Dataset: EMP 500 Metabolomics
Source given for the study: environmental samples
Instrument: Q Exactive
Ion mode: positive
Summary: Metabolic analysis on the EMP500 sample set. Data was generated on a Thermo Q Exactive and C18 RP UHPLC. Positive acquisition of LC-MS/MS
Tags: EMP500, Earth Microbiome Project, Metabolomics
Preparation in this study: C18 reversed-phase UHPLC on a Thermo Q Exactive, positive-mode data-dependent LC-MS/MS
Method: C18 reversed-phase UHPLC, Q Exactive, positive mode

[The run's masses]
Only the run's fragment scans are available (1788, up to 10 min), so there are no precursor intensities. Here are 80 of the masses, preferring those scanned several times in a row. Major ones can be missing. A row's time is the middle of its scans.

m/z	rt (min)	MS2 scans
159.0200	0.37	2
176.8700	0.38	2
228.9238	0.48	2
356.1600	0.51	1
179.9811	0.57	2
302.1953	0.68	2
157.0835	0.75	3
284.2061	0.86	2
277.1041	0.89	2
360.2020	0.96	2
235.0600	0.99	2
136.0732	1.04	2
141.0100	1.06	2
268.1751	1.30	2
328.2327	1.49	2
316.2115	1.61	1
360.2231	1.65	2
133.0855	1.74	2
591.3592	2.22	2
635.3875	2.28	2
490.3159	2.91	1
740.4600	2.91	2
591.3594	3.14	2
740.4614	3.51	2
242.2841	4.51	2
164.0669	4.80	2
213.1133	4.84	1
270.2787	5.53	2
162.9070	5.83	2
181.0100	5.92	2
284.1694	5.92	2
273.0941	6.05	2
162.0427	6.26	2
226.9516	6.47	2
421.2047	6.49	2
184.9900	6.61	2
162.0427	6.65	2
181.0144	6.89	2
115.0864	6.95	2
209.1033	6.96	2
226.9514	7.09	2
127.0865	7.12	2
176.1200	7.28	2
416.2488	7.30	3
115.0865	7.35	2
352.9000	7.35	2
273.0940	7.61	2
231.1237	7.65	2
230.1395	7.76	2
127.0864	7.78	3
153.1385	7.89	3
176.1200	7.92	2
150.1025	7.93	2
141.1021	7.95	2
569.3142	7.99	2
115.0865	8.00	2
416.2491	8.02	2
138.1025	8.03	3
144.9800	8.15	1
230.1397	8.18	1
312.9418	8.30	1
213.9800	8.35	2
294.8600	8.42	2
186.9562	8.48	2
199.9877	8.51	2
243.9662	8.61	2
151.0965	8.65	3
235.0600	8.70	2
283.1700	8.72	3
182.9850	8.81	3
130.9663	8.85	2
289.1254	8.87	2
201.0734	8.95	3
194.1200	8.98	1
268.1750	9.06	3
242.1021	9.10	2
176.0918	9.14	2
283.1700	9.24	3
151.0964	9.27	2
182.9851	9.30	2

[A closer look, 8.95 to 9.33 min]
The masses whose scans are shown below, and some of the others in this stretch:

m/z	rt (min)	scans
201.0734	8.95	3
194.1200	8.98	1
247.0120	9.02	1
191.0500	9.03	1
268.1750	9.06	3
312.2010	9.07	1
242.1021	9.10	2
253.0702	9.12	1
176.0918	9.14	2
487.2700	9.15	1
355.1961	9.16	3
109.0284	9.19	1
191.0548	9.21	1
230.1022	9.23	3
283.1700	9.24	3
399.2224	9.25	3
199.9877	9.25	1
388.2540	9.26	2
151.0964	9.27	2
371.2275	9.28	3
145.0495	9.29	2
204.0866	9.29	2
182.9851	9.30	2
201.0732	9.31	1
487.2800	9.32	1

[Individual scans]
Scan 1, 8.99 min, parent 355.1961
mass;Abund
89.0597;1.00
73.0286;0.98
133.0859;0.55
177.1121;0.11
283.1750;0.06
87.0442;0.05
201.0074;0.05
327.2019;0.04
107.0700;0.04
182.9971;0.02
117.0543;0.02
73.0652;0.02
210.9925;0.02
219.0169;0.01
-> Likely formula C15H30O9 ([M+H]+, ion C15H31O9+). Likely class: Carboxylic acids and derivatives.
Structure candidates for C15H30O9 [M+H]+, most likely first: O=COCCOCCOCCOCCOCCOCCOCCO (in silico) (0.22) | other (0.78)
Annotated peaks: 73.0286 = C3H5O2+ | 87.0442 = C4H7O2+ | 89.0597 = C4H9O2+ | 283.1750 = C12H27O7+ (C3H4O2 lost)

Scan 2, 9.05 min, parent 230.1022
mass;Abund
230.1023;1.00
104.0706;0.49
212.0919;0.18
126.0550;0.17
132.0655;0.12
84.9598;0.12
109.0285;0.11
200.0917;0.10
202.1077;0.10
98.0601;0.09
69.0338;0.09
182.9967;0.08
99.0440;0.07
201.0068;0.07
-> Composition C10H16NO5+; not identified further.
Annotated peaks: 69.0338 = C4H5O+ | 98.0601 = C5H8NO+ | 99.0440 = C5H7O2+ | 104.0706 = C4H10NO2+ | 109.0285 = C6H5O2+ | 126.0550 = C6H8NO2+ | 132.0655 = C5H10NO3+ (C5H6O2 lost) | 200.0917 = C9H14NO4+ (CH2O lost) | 202.1077 = C9H16NO4+ (CO lost) | 212.0919 = C10H14NO4+ (H2O lost) | 230.1023 = C10H16NO5+ (precursor)

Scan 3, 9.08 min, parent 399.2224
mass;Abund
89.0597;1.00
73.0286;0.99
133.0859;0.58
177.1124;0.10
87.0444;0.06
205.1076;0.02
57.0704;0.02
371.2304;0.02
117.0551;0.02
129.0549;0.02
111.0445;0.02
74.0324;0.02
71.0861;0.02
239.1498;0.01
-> Likely formula C17H34O10 ([M+H]+, ion C17H35O10+).
Structure candidates for C17H34O10 [M+H]+, most likely first: O=COCCOCCOCCOCCOCCOCCOCCOCCO (in silico) (0.17) | O=C(O)CCOCCOCCOCCOCCOCCOCCOCCO (0.15) | other (0.68)
Annotated peaks: 73.0286 = C3H5O2+ | 87.0444 = C4H7O2+ | 89.0597 = C4H9O2+

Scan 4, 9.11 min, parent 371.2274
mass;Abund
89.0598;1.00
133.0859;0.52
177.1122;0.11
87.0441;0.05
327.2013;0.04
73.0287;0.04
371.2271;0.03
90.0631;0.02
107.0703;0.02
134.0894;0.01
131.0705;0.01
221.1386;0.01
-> [M+H]+ of C16H34O9: Octaethylene glycol, OCCOCCOCCOCCOCCOCCOCCOCCO, or an isomer much like it. Likely class: Organooxygen compounds.
Structure candidates for C16H34O9 [M+H]+, most likely first: Octaethylene glycol, OCCOCCOCCOCCOCCOCCOCCOCCO (0.46) | other (0.54)
Annotated peaks: 87.0441 = C4H7O2+ | 89.0598 = C4H9O2+ | 371.2271 = C16H35O9+ (precursor)

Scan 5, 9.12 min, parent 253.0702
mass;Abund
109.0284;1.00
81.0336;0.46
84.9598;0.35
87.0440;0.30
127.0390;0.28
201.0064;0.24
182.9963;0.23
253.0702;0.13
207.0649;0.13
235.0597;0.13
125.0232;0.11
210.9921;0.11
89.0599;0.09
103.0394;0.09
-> Composition C12H13O6+; not identified further.
Annotated peaks: 81.0336 = C5H5O+ | 87.0440 = C4H7O2+ | 89.0599 = C4H9O2+ | 103.0394 = C4H7O3+ | 109.0284 = C6H5O2+ | 125.0232 = C6H5O3+ | 127.0390 = C6H7O3+ | 207.0649 = C11H11O4+ (CH2O2 lost) | 235.0597 = C12H11O5+ (H2O lost) | 253.0702 = C12H13O6+ (precursor)

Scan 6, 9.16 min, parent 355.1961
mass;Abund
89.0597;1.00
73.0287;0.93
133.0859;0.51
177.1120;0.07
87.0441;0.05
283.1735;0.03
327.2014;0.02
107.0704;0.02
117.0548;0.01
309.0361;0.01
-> Likely formula C15H30O9 ([M+H]+, ion C15H31O9+). Likely class: Carboxylic acids and derivatives.
Structure candidates for C15H30O9 [M+H]+, most likely first: O=COCCOCCOCCOCCOCCOCCOCCO (in silico) (0.22) | other (0.78)
Annotated peaks: 73.0287 = C3H5O2+ | 87.0441 = C4H7O2+ | 89.0597 = C4H9O2+

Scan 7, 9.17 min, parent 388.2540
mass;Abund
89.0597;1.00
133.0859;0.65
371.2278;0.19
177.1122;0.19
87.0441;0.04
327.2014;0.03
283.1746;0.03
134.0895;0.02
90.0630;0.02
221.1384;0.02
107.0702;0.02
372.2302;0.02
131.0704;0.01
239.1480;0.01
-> Octaethylene glycol, OCCOCCOCCOCCOCCOCCOCCOCCO; C16H34O9, [M+NH4]+. No standard was run. Likely class: Organooxygen compounds.
Structure candidates for C16H34O9 [M+NH4]+, most likely first: Octaethylene glycol, OCCOCCOCCOCCOCCOCCOCCOCCO (0.91) | other (0.09)
Annotated peaks: 87.0441 = C4H7O2+ | 89.0597 = C4H9O2+ from *CCOCCO | 371.2278 = C16H35O9+ (NH3 lost)

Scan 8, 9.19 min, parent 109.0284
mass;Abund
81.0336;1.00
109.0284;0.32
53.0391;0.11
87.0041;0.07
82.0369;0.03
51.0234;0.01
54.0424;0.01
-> Composition C6H5O2+; not identified further.
Annotated peaks: 53.0391 = C4H5+ (C2O2 lost) | 81.0336 = C5H5O+ (CO lost) | 109.0284 = C6H5O2+ (precursor)

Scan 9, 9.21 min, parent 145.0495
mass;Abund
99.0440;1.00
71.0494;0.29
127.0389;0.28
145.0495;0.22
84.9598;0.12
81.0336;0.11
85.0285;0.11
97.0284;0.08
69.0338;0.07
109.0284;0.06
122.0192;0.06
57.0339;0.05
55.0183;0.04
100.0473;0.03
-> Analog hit: Monomethyl glutaric acid | COC(=O)CCCC(=O)O | [M+H-H2O]+ | delta +15.9949 | +O. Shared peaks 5, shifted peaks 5. Ion formula C6H9O4+. Suggests an extra oxygen (hydroxylated or oxidized form). Treat the relationship as a lead only.
Annotated peaks: 55.0183 = C3H3O+ (C3H6O3 lost) | 57.0339 = C3H5O+ (C3H4O3 lost) | 69.0338 = C4H5O+ (C2H4O3 lost) | 71.0494 = C4H7O+ (C2H2O3 lost) | 81.0336 = C5H5O+ (CH2O2 + H2O lost) | 85.0285 = C4H5O2+ (C2H4O2 lost) | 97.0284 = C5H5O2+ (CH4O2 lost) | 99.0440 = C5H7O2+ (CH2O2 lost) | 127.0389 = C6H7O3+ (H2O lost) | 145.0495 = C6H9O4+ (precursor)

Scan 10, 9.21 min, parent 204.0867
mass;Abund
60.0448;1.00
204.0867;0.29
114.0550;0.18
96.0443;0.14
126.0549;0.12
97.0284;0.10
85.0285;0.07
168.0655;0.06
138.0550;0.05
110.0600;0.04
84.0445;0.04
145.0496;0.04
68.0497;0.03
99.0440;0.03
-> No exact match. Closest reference: Glucosamine, NC1C(O)OC(CO)C(O)C1O ([M+H-H2O]+ 162.0761), shifted by +42.0106 (+C2H2O). 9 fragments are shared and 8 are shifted. That gives C8H14NO5+. Treat the relationship as a lead only.
Annotated peaks: 60.0448 = C2H6NO+ | 68.0497 = C4H6N+ | 84.0445 = C4H6NO+ | 85.0285 = C4H5O2+ | 96.0443 = C5H6NO+ | 97.0284 = C5H5O2+ | 99.0440 = C5H7O2+ | 110.0600 = C6H8NO+ (C2H6O4 lost) | 114.0550 = C5H8NO2+ (C3H6O3 lost) | 126.0549 = C6H8NO2+ (C2H6O3 lost) | 138.0550 = C7H8NO2+ | 145.0496 = C6H9O4+ (C2H5NO lost) | 168.0655 = C8H10NO3+ (2 H2O lost) | 204.0867 = C8H14NO5+ (precursor)

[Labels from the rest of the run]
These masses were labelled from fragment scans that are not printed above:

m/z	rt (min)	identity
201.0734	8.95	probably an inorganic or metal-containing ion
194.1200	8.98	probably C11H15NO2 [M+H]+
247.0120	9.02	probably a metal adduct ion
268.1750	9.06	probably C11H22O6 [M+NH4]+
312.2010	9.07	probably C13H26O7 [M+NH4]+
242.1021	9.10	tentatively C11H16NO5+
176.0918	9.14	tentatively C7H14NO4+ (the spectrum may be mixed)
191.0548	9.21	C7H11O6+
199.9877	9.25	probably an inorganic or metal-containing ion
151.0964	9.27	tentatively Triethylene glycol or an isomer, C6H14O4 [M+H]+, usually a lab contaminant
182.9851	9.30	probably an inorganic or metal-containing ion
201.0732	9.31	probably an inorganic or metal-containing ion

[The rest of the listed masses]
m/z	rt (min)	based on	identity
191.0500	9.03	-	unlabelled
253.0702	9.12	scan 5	C12H13O6+
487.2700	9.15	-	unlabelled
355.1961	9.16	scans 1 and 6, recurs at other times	probably C15H30O9 [M+H]+ (perhaps background, or a peak's tail)
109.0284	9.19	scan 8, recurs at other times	C6H5O2+ (perhaps background, or a peak's tail)
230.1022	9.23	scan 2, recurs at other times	C10H16NO5+ (perhaps background, or a peak's tail)
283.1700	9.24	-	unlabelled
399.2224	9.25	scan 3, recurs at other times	probably C17H34O10 [M+H]+ (perhaps background, or a peak's tail)
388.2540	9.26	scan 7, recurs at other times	Octaethylene glycol, C16H34O9 [M+NH4]+, usually a lab contaminant (perhaps background, or a peak's tail)
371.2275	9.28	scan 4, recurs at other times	Octaethylene glycol or an isomer, C16H34O9 [M+H]+, usually a lab contaminant (perhaps background, or a peak's tail)
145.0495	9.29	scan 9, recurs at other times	C6H9O4+ (perhaps background, or a peak's tail)
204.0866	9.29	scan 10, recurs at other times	C8H14NO5+ (perhaps background, or a peak's tail)
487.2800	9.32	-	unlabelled